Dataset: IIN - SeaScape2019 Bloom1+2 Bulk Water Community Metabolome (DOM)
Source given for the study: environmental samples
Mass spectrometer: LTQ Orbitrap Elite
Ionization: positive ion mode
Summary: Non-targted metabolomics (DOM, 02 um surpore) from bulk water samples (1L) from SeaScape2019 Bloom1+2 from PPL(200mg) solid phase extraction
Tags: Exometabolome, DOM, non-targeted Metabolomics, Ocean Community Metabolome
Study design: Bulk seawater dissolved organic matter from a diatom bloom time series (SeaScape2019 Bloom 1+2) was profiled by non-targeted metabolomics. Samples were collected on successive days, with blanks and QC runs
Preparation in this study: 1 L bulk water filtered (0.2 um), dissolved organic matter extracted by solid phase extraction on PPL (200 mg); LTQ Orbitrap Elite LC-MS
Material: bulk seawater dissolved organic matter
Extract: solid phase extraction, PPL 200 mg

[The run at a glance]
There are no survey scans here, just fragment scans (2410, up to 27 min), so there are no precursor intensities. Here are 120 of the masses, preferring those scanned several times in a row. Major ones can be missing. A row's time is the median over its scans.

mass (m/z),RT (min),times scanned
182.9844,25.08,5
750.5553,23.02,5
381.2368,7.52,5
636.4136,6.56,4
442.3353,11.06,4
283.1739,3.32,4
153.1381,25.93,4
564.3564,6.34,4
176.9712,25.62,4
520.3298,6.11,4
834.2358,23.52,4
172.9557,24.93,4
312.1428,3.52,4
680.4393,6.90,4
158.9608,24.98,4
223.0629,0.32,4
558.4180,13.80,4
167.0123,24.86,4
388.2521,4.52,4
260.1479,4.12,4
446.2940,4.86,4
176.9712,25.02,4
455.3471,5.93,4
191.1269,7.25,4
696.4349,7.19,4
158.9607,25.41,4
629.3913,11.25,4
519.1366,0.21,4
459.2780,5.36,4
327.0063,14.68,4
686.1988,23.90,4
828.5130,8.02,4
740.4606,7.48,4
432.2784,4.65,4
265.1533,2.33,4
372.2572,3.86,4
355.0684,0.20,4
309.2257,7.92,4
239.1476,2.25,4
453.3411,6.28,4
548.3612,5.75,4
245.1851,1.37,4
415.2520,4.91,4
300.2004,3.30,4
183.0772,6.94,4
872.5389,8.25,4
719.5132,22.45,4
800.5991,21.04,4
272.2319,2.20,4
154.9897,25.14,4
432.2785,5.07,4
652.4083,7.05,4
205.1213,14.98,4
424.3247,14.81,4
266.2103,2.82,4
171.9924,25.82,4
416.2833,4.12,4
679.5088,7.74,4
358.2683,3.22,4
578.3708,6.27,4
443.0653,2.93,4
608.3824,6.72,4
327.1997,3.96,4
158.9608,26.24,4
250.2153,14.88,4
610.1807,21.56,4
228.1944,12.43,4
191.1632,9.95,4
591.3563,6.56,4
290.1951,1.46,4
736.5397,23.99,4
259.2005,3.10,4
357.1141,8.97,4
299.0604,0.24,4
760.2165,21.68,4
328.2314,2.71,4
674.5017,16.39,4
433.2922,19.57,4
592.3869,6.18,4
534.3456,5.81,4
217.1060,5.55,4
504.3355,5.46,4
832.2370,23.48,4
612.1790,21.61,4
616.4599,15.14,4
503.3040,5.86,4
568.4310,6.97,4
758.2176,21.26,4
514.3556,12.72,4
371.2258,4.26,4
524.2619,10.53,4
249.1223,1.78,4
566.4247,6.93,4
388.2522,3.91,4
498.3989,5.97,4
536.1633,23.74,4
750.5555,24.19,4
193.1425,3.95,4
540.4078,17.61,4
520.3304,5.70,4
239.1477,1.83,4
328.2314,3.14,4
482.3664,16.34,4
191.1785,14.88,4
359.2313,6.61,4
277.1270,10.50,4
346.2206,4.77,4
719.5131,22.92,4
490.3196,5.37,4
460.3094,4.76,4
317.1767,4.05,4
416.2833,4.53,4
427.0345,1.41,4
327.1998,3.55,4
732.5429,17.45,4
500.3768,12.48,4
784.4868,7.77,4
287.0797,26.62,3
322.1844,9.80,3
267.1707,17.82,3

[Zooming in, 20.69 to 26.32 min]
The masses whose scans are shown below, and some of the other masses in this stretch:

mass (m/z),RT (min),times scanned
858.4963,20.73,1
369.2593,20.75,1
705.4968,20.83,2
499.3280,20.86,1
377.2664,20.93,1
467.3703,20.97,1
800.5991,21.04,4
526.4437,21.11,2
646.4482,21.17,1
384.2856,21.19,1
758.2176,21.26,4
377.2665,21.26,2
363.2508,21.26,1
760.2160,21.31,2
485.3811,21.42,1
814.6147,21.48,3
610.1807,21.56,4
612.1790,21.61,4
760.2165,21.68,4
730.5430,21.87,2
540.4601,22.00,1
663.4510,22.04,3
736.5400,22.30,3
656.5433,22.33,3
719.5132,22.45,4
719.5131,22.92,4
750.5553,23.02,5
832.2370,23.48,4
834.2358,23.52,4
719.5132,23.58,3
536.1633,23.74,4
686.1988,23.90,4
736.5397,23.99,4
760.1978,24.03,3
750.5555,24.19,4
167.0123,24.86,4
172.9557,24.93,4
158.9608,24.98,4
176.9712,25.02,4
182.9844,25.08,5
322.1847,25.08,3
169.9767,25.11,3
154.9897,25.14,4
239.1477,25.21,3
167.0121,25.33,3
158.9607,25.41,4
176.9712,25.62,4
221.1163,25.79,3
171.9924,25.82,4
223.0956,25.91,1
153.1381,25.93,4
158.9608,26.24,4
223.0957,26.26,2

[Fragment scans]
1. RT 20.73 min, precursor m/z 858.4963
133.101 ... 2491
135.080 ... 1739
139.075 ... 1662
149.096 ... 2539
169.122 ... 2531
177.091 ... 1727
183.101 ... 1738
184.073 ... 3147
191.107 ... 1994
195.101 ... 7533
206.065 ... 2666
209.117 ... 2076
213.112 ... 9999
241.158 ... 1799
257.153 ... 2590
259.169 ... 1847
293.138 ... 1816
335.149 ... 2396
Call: By mass alone: 169.122 C10H17O2+, 149.096 C10H13O+, 139.075 C8H11O2+, 135.080 C9H11O+, 133.101 C10H13+. Formula: undetermined. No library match.

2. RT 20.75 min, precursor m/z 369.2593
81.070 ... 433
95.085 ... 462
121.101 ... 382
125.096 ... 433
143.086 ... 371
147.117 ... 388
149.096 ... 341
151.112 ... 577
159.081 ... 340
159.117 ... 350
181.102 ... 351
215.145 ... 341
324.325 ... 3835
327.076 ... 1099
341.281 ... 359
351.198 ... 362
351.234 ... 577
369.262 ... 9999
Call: By mass alone: 149.096 C10H13O+, 121.101 C9H13+, 95.085 C7H11+, 81.070 C6H9+. Formula: undetermined. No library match.

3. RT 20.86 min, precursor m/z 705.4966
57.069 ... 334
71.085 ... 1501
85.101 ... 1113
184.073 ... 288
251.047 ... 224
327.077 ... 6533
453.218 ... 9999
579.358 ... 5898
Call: Ion formula probably C45H70O4P+. Confidence 0.67. Class: Organic phosphoric acids and derivatives.
Chance of each structure for C45H69O4P [M+H]+: tris(2-nonylphenyl) phosphate, CCCCCCCCCc1ccccc1OP(=O)(Oc1ccccc1CCCCCCCCC)Oc1ccccc1CCCCCCCCC (9%); tris[2-(7-methyloctyl)phenyl] phosphate, CC(C)CCCCCCc1ccccc1OP(=O)(Oc1ccccc1CCCCCCC(C)C)Oc1ccccc1CCCCCCC(C)C (7%); tris(4-nonylphenyl) phosphate, CCCCCCCCCc1ccc(OP(=O)(Oc2ccc(CCCCCCCCC)cc2)Oc2ccc(CCCCCCCCC)cc2)cc1 (7%); CCCCCCC(C)(C)c1ccc(OP(=O)(Oc2ccc(C(C)(C)CCCCCC)cc2)Oc2ccc(C(C)(C)CCCCCC)cc2)cc1 (in silico) (4%); not listed (73%)
Assigned peaks: 71.085: C5H11+; 85.101: C6H13+; 327.077: C18H16O4P+; 453.218: C27H34O4P+; 579.358: C36H52O4P+

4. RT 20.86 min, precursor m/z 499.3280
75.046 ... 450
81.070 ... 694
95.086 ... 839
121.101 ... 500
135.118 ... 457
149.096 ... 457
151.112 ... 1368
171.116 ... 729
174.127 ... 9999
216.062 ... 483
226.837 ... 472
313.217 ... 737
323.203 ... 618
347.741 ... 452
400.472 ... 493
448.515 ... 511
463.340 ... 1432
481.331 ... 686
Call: By mass alone: 174.127 C12H16N+, 171.116 C13H15+, 151.112 C10H15O+, 121.101 C9H13+, 95.086 C7H11+, 81.070 C6H9+. Formula: undetermined. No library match.

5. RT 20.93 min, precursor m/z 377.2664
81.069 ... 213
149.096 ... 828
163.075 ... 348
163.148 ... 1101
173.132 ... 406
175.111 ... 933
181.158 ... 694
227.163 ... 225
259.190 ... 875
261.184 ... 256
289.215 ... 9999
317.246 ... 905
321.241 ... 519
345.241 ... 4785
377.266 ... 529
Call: The ion is C23H37O4+. Confidence 0.99.
Assigned peaks: 149.096: C10H13O+; 163.148: C12H19+; 173.132: C13H17+; 175.111: C12H15O+; 181.158: C12H21O+; 259.190: C14H27O4+; 289.215: C19H29O2+ (loss of C4H8O2); 317.246: C21H33O2+ (loss of C2H4O2); 321.241: C20H33O3+ (loss of C3H4O); 345.241: C22H33O3+ (loss of CH4O); 377.266: C23H37O4+ (precursor)

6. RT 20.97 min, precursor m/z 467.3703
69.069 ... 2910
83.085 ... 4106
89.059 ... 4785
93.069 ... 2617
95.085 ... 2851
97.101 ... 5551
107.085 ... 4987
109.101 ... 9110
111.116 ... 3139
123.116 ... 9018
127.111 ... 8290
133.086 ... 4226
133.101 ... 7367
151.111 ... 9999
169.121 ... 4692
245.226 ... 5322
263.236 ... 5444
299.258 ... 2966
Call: Ion C28H51O5+, likely [M+H]+ of C28H50O5; structure open. Confidence 0.73.
Assigned peaks: 69.069: C5H9+; 83.085: C6H11+; 93.069: C7H9+; 95.085: C7H11+; 97.101: C7H13+; 107.085: C8H11+; 109.101: C8H13+; 111.116: C8H15+; 123.116: C9H15+; 127.111: C8H15O+; 133.101: C10H13+; 151.111: C10H15O+; 169.121: C10H17O2+; 245.226: C18H29+; 263.236: C18H31O+; 299.258: C18H35O3+

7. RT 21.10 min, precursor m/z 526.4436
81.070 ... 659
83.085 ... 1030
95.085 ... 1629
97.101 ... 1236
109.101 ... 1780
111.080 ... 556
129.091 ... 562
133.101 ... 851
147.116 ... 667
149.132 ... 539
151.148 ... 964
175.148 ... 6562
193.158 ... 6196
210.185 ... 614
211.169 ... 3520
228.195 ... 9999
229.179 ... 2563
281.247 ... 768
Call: Precursor ion composition C31H60NO5+; no structure assigned.
Assigned peaks: 81.070: C6H9+; 83.085: C6H11+; 95.085: C7H11+; 97.101: C7H13+; 109.101: C8H13+; 111.080: C7H11O+; 129.091: C7H13O2+; 133.101: C10H13+; 147.116: C11H15+; 149.132: C11H17+; 151.148: C11H19+; 175.148: C13H19+; 193.158: C13H21O+; 210.185: C13H24NO+; 211.169: C13H23O2+; 228.195: C13H26NO2+; 229.179: C13H25O3+; 281.247: C18H33O2+

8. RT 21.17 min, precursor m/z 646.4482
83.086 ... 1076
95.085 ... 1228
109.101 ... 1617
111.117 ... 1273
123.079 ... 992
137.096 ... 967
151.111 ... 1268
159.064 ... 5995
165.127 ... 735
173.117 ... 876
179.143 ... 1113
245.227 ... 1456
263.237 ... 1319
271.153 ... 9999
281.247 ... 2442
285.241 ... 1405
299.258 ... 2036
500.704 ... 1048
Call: By mass alone: 173.117 C9H17O3+, 165.127 C11H17O+, 151.111 C10H15O+, 137.096 C9H13O+, 111.117 C8H15+, 109.101 C8H13+, 95.085 C7H11+, 83.086 C6H11+. Formula: undetermined. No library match.

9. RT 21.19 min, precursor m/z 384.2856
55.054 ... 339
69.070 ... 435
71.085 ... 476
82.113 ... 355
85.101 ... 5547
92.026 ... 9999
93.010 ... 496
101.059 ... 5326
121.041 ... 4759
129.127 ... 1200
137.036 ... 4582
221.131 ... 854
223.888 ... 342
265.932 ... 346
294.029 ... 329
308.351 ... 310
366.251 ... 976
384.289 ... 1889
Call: By mass alone: 129.127 C8H17O+, 101.059 C5H9O2+, 85.101 C6H13+. Formula: undetermined. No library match.

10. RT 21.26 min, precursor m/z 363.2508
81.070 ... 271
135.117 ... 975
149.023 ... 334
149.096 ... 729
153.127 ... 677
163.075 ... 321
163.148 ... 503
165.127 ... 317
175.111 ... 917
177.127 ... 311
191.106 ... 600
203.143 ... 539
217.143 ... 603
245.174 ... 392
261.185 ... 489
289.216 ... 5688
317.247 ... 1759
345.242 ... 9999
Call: The ion is C22H35O4+. Confidence 0.99.
Assigned peaks: 135.117: C10H15+; 149.096: C10H13O+; 153.127: C10H17O+; 163.148: C12H19+; 175.111: C12H15O+; 191.106: C12H15O2+; 203.143: C14H19O+; 217.143: C11H21O4+; 261.185: C17H25O2+; 289.216: C19H29O2+ (loss of C3H6O2); 317.247: C21H33O2+ (loss of CH2O2); 345.242: C22H33O3+ (loss of H2O)

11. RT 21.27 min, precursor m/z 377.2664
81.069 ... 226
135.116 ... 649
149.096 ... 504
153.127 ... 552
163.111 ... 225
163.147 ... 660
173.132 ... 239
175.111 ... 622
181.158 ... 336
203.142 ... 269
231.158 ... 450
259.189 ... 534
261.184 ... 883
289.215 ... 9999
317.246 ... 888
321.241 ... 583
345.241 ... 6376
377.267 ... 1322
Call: The ion is C23H37O4+. Confidence 0.99.
Assigned peaks: 135.116: C10H15+; 149.096: C10H13O+; 153.127: C10H17O+; 163.147: C12H19+; 175.111: C12H15O+; 231.158: C12H23O4+; 259.189: C14H27O4+; 261.184: C17H25O2+; 289.215: C19H29O2+ (loss of C4H8O2); 317.246: C21H33O2+ (loss of C2H4O2); 321.241: C20H33O3+ (loss of C3H4O); 345.241: C22H33O3+ (loss of CH4O); 377.267: C23H37O4+ (precursor)

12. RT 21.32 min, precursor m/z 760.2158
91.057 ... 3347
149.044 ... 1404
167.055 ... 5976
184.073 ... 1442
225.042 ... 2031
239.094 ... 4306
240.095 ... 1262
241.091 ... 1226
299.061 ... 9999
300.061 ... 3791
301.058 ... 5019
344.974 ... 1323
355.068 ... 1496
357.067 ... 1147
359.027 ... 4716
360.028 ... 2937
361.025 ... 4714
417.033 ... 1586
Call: Likely siloxane background ion. Confidence 0.95.

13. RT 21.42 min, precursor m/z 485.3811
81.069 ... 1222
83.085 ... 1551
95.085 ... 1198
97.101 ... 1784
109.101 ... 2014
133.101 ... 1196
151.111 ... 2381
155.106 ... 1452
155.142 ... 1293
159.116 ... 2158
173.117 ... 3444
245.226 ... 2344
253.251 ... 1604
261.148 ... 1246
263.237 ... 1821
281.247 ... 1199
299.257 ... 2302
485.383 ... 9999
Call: Ranked ion formulas (unconfirmed): C28H53O6+, score 0.88. The first would be C28H52O6 as [M+H]+. Assuming C28H53O6+: peaks explained: 299.257 C18H35O3+, 281.247 C18H33O2+, 261.148 C16H21O3+, 253.251 C17H33O+, 245.226 C18H29+, 173.117 C9H17O3+, 159.116 C12H15+, 155.142 C10H19O+, 155.106 C9H15O2+, 151.111 C10H15O+, 133.101 C10H13+, 109.101 C8H13+, 97.101 C7H13+, 95.085 C7H11+, 83.085 C6H11+, 81.069 C6H9+. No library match.

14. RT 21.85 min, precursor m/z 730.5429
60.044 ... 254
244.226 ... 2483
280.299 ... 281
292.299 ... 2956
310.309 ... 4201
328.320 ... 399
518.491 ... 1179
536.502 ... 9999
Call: Ion C40H76NO10+, likely [M+H]+ of C40H75NO10; structure open. Confidence 0.96. Class: Sphingolipids.
Chance of each structure for C40H75NO10 [M+H]+: CCCCCCC=CCCCCCCCCCC(O)C(COC1OC(C(=O)O)C(O)C(O)C1O)NC(=O)C(O)CCCCCCCCCCCC (45%); not listed (55%)
Assigned peaks: 244.226: C14H30NO2+; 292.299: C20H38N+; 310.309: C20H40NO+; 518.491: C34H64NO2+; 536.502: C34H66NO3+

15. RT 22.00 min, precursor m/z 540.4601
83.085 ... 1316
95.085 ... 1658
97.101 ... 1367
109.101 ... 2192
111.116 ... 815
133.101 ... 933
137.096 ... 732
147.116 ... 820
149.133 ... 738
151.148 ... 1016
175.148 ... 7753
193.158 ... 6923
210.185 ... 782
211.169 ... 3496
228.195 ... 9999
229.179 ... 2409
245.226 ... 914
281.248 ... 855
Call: Ion formula probably C32H62NO5+. Confidence 0.76.
Assigned peaks: 83.085: C6H11+; 95.085: C7H11+; 97.101: C7H13+; 109.101: C8H13+; 111.116: C8H15+; 133.101: C10H13+; 137.096: C9H13O+; 147.116: C11H15+; 149.133: C11H17+; 151.148: C11H19+; 175.148: C13H19+; 193.158: C13H21O+; 210.185: C13H24NO+; 211.169: C13H23O2+; 228.195: C13H26NO2+; 229.179: C13H25O3+; 245.226: C18H29+

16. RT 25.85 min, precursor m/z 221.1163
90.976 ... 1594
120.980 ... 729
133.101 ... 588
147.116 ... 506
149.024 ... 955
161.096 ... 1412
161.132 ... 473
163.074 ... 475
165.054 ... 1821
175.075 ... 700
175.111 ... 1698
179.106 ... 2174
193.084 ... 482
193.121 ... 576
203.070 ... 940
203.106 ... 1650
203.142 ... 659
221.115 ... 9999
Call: The ion is C13H17O3+. Confidence 1.00.
Assigned peaks: 133.101: C10H13+ (loss of C3H4O3); 147.116: C11H15+ (loss of C2H2O3); 149.024: C8H5O3+ (loss of C5H12); 161.096: C11H13O+ (loss of C2H4O2); 163.074: C10H11O2+ (loss of C3H6O); 165.054: C9H9O3+ (loss of C4H8); 175.075: C11H11O2+ (loss of C2H6O); 175.111: C12H15O+ (loss of CH2O2); 179.106: C11H15O2+ (loss of C2H2O); 193.121: C12H17O2+ (loss of CO); 203.106: C13H15O2+ (loss of H2O); 221.115: C13H17O3+ (precursor)

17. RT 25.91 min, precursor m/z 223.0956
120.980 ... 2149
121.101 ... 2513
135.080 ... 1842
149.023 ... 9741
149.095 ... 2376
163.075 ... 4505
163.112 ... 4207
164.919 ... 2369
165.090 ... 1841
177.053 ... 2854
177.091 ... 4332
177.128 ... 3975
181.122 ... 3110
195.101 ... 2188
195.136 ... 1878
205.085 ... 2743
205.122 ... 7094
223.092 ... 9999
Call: The ion is C12H15O4+. Confidence 0.99.
Chance of each structure for C12H14O4 [M+H]+: Diethyl phthalate, CCOC(=O)c1ccccc1C(=O)OCC (7%); Vibralactone Z3, C=C(C)C1CC(CC2=CC(=O)OC2)C(=O)O1 (4%); not listed (89%)
Assigned peaks: 121.101: C9H13+; 135.080: C9H11O+ (loss of C3H4O3); 149.023: C8H5O3+ (loss of C4H10O); 149.095: C10H13O+ (loss of C2H2O3); 163.075: C10H11O2+ (loss of C2H4O2); 165.090: C10H13O2+ (loss of C2H2O2); 177.053: C10H9O3+ (loss of C2H6O); 177.091: C11H13O2+ (loss of CH2O2); 195.101: C11H15O3+ (loss of CO); 205.085: C12H13O3+ (loss of H2O)

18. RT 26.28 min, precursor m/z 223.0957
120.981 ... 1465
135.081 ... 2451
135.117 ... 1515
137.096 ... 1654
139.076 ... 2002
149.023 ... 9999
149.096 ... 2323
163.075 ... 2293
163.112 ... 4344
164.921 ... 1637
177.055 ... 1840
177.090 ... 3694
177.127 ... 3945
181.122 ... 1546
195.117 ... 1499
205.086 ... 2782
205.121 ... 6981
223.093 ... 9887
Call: Ion C12H15O4+, likely [M+H]+ of C12H14O4; structure open. Confidence 0.96.
Chance of each structure for C12H14O4 [M+H]+: Diethyl phthalate, CCOC(=O)c1ccccc1C(=O)OCC (18%); Monobutyl phthalate, CCCCOC(=O)c1ccccc1C(=O)O (6%); not listed (76%)
Assigned peaks: 135.081: C9H11O+ (loss of C3H4O3); 135.117: C10H15+ (loss of C2O4); 137.096: C9H13O+ (loss of C3H2O3); 139.076: C8H11O2+ (loss of C4H4O2); 149.023: C8H5O3+ (loss of C4H10O); 149.096: C10H13O+ (loss of C2H2O3); 163.075: C10H11O2+ (loss of C2H4O2); 177.055: C10H9O3+ (loss of C2H6O); 177.090: C11H13O2+ (loss of CH2O2); 223.093: C12H15O4+ (precursor)

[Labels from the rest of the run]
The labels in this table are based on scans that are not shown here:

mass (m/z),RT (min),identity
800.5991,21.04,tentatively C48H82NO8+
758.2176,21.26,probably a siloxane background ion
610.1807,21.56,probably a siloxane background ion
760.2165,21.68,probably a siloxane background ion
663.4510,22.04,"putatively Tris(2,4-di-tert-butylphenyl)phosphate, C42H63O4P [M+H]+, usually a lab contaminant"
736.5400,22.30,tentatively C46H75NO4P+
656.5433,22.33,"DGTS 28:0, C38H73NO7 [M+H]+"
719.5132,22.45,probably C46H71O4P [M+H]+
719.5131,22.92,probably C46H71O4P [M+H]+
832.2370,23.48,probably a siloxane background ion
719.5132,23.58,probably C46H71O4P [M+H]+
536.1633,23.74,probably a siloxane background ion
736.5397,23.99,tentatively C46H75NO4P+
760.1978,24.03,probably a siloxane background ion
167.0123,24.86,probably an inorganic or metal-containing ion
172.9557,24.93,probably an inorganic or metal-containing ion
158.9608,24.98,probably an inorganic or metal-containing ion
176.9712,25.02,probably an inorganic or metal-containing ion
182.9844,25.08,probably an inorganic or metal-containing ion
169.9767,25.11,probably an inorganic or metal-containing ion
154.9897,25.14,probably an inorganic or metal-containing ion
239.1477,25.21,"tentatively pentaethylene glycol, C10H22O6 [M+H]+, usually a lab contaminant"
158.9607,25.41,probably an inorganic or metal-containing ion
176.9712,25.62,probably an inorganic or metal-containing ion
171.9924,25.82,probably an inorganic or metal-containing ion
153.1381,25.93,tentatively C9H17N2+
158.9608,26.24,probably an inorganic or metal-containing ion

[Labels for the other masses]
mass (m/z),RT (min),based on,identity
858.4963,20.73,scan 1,not assigned
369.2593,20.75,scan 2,not assigned
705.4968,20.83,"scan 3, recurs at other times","tentatively C45H70O4P+ (perhaps background, or a peak's tail)"
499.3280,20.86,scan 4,not assigned
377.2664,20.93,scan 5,C23H37O4+
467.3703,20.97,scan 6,probably C28H50O5 [M+H]+
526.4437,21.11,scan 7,C31H60NO5+
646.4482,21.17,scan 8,not assigned
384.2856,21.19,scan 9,not assigned
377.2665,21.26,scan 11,C23H37O4+
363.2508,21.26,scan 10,C22H35O4+
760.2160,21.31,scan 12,probably a siloxane background ion
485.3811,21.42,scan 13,not assigned
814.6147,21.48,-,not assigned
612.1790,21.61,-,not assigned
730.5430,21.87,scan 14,probably C40H75NO10 [M+H]+
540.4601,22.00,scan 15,tentatively C32H62NO5+
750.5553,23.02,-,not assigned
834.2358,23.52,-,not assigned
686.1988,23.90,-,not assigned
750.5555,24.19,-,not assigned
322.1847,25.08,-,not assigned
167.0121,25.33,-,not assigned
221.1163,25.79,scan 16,C13H17O3+
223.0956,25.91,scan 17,C12H15O4+
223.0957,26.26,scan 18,probably C12H14O4 [M+H]+